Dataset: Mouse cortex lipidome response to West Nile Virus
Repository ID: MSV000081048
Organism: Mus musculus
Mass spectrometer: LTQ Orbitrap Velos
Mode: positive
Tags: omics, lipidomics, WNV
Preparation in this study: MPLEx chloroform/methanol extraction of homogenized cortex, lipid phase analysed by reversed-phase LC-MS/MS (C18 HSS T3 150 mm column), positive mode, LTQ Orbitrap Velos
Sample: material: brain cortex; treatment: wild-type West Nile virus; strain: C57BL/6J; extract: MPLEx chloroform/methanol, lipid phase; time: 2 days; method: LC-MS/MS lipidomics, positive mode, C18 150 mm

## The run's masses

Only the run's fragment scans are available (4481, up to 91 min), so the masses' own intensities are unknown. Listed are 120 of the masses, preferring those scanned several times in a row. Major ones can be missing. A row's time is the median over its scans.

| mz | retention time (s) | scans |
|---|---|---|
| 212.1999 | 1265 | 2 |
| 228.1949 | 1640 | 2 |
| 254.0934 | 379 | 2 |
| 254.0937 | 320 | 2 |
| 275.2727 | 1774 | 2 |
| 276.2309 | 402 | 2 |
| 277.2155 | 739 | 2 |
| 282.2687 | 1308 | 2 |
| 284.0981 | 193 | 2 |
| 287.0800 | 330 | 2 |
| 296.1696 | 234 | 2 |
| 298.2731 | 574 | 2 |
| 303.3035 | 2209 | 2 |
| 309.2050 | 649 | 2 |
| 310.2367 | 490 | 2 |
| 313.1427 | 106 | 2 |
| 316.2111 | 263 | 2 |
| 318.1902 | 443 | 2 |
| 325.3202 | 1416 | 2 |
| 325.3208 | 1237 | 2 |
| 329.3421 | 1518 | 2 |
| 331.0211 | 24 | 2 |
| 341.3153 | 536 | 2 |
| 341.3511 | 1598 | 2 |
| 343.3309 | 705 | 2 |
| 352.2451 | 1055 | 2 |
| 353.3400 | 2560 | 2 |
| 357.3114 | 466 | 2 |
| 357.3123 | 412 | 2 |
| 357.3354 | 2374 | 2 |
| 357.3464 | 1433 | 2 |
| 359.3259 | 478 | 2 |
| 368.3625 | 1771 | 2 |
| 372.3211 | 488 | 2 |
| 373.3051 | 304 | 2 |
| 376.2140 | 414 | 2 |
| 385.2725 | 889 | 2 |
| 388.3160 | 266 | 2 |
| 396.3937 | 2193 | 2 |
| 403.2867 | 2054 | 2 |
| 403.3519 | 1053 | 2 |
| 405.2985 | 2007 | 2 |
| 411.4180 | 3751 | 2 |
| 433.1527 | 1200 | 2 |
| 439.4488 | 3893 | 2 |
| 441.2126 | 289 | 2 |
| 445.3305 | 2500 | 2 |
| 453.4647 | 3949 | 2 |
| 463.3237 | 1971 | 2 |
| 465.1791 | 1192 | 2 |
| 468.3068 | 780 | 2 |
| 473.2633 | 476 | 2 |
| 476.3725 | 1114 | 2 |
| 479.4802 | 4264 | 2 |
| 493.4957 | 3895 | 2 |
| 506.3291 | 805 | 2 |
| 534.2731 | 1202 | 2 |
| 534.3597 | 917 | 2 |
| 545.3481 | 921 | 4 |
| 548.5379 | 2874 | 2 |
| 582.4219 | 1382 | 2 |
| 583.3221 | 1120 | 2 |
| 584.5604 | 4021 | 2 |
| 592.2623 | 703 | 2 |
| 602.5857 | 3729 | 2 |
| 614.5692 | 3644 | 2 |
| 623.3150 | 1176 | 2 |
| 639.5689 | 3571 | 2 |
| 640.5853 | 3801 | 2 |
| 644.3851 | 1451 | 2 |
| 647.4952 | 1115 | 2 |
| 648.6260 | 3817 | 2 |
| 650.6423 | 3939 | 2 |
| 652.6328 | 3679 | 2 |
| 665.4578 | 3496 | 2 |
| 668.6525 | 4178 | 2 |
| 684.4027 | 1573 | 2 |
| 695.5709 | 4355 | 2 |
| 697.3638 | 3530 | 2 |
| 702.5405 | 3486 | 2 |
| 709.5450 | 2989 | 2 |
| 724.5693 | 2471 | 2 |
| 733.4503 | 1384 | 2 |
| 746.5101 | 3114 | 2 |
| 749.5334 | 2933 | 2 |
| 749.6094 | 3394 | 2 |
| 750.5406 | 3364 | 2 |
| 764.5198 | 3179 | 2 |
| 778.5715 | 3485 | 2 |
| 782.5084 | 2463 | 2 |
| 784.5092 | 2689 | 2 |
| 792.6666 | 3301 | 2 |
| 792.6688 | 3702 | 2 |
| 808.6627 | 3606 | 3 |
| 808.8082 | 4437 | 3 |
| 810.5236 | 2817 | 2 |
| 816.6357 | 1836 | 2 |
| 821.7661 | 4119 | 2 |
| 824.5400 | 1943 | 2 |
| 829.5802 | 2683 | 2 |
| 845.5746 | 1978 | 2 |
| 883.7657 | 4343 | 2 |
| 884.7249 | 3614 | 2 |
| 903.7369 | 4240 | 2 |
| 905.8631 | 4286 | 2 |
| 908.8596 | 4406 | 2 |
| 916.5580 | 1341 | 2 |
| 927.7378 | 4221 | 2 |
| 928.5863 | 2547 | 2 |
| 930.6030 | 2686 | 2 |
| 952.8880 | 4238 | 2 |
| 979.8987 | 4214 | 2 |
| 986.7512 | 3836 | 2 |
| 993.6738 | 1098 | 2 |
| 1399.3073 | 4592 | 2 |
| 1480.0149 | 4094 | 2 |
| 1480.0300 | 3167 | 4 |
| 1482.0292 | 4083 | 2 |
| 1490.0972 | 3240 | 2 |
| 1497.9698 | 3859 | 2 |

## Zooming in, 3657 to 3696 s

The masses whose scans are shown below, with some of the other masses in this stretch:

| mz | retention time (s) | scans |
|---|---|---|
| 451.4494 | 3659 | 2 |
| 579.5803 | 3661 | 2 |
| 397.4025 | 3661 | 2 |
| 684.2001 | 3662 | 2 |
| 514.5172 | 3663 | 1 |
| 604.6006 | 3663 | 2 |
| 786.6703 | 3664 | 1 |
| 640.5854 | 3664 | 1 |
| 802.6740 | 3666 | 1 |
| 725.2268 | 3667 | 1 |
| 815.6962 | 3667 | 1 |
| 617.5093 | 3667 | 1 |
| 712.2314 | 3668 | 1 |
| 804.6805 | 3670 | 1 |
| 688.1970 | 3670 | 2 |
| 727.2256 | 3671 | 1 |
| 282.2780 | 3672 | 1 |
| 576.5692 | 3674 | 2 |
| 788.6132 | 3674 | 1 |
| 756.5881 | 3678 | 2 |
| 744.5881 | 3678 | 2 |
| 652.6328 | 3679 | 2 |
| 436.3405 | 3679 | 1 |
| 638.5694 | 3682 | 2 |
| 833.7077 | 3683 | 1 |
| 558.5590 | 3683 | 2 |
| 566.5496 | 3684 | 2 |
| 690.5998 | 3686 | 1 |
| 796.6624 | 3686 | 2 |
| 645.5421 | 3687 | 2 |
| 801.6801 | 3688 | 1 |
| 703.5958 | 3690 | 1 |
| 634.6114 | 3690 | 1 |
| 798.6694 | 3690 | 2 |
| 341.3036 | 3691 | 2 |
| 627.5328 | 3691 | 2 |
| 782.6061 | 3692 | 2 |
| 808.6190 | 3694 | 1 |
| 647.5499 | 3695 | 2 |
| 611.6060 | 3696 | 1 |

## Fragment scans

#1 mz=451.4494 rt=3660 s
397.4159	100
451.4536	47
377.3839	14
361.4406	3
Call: Tentative composition C30H59O2+. This ion alone may not settle the call.

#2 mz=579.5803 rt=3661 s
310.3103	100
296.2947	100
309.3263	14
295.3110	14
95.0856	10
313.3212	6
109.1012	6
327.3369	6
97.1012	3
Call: Likely N-[2-(heptadecanoylamino)ethyl]octadecanamide, CCCCCCCCCCCCCCCCCC(=O)NCCNC(=O)CCCCCCCCCCCCCCCC or a close isomer (C37H74N2O2, [M+H]+). Confidence 0.73.
Peak formulas, by exact mass: 95.0856 C7H11+; 109.1012 C8H13+; 295.3110 C19H39N2+; 296.2947 C19H38NO+; 309.3263 C20H41N2+; 310.3103 C20H40NO+; 313.3212 C19H41N2O+; 327.3369 C20H43N2O+

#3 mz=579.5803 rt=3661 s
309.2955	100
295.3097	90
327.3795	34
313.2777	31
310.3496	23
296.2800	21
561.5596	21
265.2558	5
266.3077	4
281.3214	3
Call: Ion formula C37H75N2O2+; adduct and structure open. A better scan would help confirm this.

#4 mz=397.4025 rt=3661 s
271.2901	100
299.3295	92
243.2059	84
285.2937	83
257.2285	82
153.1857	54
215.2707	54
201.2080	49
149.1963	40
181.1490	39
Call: Tentative composition C26H53O2+. Much of the strong signal is not assigned to this ion.

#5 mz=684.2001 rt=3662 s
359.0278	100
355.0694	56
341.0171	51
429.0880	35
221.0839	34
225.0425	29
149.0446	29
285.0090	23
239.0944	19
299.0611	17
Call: Likely siloxane background ion. Confidence 0.95.

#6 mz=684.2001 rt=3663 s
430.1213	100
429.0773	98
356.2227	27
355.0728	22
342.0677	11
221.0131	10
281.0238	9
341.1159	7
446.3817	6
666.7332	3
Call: Likely siloxane background ion. A better scan would help confirm this. Confidence 0.93.

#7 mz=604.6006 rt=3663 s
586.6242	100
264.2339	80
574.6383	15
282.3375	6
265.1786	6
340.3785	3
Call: Tentative composition C40H78NO2+. A better scan would help confirm this. Much of the strong signal is not assigned to this ion.

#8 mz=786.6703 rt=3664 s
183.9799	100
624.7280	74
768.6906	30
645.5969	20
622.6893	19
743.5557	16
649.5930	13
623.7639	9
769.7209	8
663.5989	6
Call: Tentative composition C46H90NO8+. What was isolated is the M+2 isotope of that ion.

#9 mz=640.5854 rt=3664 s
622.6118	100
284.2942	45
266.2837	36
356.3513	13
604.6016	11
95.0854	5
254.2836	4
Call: Ion formula C39H78NO5+; adduct and structure open. Much of the strong signal is not assigned to this ion.

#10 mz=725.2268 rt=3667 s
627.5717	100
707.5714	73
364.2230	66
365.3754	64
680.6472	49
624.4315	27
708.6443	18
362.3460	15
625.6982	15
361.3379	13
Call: Tentative composition C33H41O18+. A better scan would help confirm this. Much of the strong signal is not assigned to this ion.

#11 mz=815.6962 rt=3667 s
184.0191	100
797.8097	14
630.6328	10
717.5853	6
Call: Tentative composition C47H96N2O6P+.

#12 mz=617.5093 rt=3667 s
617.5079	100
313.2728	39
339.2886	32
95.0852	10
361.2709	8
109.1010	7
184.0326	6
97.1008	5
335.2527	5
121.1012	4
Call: Tentative composition C37H70NaO5+.
Peak formulas, by exact mass: 95.0852 C7H11+; 97.1008 C7H13+; 109.1010 C8H13+; 121.1012 C9H13+; 313.2728 C19H37O3+; 339.2886 C21H39O3+; 361.2709 C21H38NaO3+; 617.5079 C37H70NaO5+ (precursor)

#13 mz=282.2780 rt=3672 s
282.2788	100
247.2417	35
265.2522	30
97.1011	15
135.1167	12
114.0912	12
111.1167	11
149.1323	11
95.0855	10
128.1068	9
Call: A weak lead: FA 18:1 amide, C18H35NO, [M+H]+. Confidence 0.51.
Peak formulas, by exact mass: 95.0855 C7H11+; 97.1011 C7H13+; 111.1167 C8H15+; 114.0912 C6H12NO+; 128.1068 C7H14NO+; 135.1167 C10H15+; 149.1323 C11H17+; 247.2417 C18H31+; 265.2522 C18H33O+; 282.2788 C18H36NO+ (precursor)

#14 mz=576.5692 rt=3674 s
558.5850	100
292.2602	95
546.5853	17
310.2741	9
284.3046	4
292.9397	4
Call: Tentative composition C38H74NO2+. This ion alone may not settle the call. Much of the strong signal is not assigned to this ion.

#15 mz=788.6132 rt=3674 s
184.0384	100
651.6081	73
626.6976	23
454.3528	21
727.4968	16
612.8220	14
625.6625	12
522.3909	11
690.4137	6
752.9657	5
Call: A weak lead: PC 36:1, C44H86NO8P, [M+H]+. Confidence 0.69.
Peak formulas, by exact mass: 184.0384 C11H6NO2+; 454.3528 C26H48NO5+; 522.3909 C27H57NO6P+

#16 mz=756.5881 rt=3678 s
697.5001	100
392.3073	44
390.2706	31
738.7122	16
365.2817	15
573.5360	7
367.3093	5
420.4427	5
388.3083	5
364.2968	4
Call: Tentative composition C43H83NO7P+.

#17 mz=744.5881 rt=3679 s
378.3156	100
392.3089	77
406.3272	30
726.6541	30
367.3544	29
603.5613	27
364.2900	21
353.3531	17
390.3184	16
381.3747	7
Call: Tentative composition C42H83NO7P+.
Peak formulas, by exact mass: 378.3156 C27H40N+

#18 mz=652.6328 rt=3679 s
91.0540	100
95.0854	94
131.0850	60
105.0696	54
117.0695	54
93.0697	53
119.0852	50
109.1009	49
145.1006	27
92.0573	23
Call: Low-mass fragments fit 145.1006 C11H13+, 131.0850 C10H11+, 119.0852 C9H11+, 117.0695 C9H9+, 109.1009 C8H13+, 105.0696 C8H9+, 95.0854 C7H11+, 93.0697 C7H9+, 91.0540 C7H7+. Possible markers: 91.0540 (benzyl or tropylium).

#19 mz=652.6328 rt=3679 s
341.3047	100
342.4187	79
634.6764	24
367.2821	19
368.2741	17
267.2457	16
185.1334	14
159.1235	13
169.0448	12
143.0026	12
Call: Low-mass fragments fit 159.1235 C6H15N4O+.

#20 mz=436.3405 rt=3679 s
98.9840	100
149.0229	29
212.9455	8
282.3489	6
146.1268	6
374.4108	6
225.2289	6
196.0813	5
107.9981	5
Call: Tentative composition C26H46NO4+. Much of the strong signal is not assigned to this ion.

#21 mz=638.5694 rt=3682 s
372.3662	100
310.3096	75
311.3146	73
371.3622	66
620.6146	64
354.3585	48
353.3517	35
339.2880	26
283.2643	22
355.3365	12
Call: Tentative composition C39H76NO5+.

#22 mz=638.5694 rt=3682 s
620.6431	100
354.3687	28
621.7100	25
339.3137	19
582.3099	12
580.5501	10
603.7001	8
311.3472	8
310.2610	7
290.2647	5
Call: Tentative composition C39H76NO5+. Much of the strong signal is not assigned to this ion.

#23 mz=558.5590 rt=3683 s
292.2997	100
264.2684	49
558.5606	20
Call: Ion C38H72NO+, likely [M+H-2H2O]+ of C38H75NO3; structure open. Confidence 0.79.
Peak formulas, by exact mass: 264.2684 C18H34N+; 292.2997 C20H38N+; 558.5606 C38H72NO+ (precursor)

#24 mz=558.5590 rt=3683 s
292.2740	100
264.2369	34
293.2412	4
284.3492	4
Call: Ion formula C38H72NO+; adduct and structure open. A better scan would help confirm this.

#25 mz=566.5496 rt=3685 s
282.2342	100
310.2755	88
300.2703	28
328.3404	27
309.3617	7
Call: Tentative composition C36H72NO3+. A better scan would help confirm this.

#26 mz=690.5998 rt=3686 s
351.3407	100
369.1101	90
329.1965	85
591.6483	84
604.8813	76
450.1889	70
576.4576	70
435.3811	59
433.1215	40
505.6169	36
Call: Tentative composition C43H80NO5+. A better scan would help confirm this.

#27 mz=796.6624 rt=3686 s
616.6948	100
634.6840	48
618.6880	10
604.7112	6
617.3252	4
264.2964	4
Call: Ion formula C47H90NO8+; adduct and structure open. A better scan would help confirm this. Much of the strong signal is not assigned to this ion.

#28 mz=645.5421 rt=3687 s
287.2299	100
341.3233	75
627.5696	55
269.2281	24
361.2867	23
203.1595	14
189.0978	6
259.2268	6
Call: Ion formula C41H73O5+; adduct and structure open. A better scan would help confirm this. Much of the strong signal is not assigned to this ion.

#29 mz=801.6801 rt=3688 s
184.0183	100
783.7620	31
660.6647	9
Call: Tentative composition C46H94N2O6P+. A better scan would help confirm this.

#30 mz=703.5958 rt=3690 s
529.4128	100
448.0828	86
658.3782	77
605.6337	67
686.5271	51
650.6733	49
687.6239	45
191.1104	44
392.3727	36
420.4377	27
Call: Tentative composition C43H79N2O5+. This ion alone may not settle the call.

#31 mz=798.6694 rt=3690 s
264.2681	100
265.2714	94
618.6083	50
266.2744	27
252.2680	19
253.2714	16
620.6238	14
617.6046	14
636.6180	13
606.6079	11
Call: Probably HexCer 41:2;O2, C47H89NO8, as [M+H]+. What was isolated is the M+2 isotope of that ion. Confidence 0.88.

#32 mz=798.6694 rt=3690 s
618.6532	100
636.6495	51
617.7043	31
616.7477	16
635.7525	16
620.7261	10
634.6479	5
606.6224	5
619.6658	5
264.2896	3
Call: Ion formula C47H90NO8+; adduct and structure open. What was isolated is the M+2 isotope of that ion.

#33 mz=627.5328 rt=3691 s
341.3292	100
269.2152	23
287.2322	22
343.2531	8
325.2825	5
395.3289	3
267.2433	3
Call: Ion formula C41H71O4+; adduct and structure open. A better scan would help confirm this. Much of the strong signal is not assigned to this ion.

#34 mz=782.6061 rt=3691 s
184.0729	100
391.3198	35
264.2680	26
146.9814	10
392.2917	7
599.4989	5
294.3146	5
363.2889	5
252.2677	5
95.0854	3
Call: Tentative composition C45H85NO7P+. Confidence 0.77.
Peak formulas, by exact mass: 184.0729 C5H15NO4P+; 252.2677 C17H34N+; 264.2680 C18H34N+; 294.3146 C20H40N+; 363.2889 C23H39O3+; 391.3198 C25H43O3+; 392.2917 C20H43NO4P+

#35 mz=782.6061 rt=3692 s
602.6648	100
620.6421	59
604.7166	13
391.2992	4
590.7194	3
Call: Tentative composition C45H85NO7P+. A better scan would help confirm this.

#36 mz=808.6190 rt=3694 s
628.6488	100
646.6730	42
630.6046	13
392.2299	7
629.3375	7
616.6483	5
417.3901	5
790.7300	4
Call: Tentative composition C47H87NO7P+. A better scan would help confirm this. Confidence 0.70.

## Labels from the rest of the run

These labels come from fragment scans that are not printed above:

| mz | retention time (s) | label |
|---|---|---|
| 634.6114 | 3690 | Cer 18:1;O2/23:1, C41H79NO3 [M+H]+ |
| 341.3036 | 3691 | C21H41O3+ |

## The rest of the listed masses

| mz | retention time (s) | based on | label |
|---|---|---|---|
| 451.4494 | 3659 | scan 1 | tentatively C30H59O2+ |
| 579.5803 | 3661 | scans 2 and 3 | likely N-[2-(heptadecanoylamino)ethyl]octadecanamide or an isomer, C37H74N2O2 [M+H]+, usually a lab contaminant |
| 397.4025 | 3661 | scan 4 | tentatively C26H53O2+ (the spectrum may be mixed) |
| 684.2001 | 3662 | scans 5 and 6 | probably a siloxane background ion |
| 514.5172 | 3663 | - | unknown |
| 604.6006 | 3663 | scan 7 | tentatively C40H78NO2+ (the spectrum may be mixed) |
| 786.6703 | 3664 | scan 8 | perhaps an isotope peak of C46H90NO8+ |
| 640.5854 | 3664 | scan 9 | probably C39H78NO5+ (the spectrum may be mixed) |
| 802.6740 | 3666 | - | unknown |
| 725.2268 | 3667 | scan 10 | tentatively C33H41O18+ (the spectrum may be mixed) |
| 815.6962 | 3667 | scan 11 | tentatively C47H96N2O6P+ |
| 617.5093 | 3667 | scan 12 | tentatively C37H70NaO5+ |
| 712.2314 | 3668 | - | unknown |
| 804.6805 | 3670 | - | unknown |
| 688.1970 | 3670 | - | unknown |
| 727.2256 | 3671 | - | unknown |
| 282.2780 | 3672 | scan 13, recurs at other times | tentatively FA 18:1 amide, C18H35NO [M+H]+, usually a lab contaminant (perhaps background, or a peak's tail) |
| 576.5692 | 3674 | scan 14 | tentatively C38H74NO2+ (the spectrum may be mixed) |
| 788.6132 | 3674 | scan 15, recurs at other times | tentatively PC 36:1, C44H86NO8P [M+H]+ (perhaps background, or a peak's tail) |
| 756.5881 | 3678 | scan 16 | tentatively C43H83NO7P+ |
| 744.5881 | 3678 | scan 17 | tentatively C42H83NO7P+ |
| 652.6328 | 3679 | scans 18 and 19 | unknown |
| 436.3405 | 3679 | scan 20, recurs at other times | tentatively C26H46NO4+ (the spectrum may be mixed) (perhaps background, or a peak's tail) |
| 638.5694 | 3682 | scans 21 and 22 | tentatively C39H76NO5+ |
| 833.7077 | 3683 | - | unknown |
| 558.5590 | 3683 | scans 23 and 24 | probably C38H75NO3 [M+H-2H2O]+ |
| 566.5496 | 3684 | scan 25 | tentatively C36H72NO3+ |
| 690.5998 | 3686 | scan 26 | tentatively C43H80NO5+ |
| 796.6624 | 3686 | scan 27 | probably C47H90NO8+ (the spectrum may be mixed) |
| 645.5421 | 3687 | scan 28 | probably C41H73O5+ (the spectrum may be mixed) |
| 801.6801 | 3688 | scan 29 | tentatively C46H94N2O6P+ |
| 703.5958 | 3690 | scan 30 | tentatively C43H79N2O5+ |
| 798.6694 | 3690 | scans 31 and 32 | perhaps an isotope peak of C47H90NO8+ |
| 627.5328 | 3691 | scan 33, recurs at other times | probably C41H71O4+ (the spectrum may be mixed) (perhaps background, or a peak's tail) |
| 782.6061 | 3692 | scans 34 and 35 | tentatively C45H85NO7P+ |
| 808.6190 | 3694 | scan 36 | tentatively C47H87NO7P+ |
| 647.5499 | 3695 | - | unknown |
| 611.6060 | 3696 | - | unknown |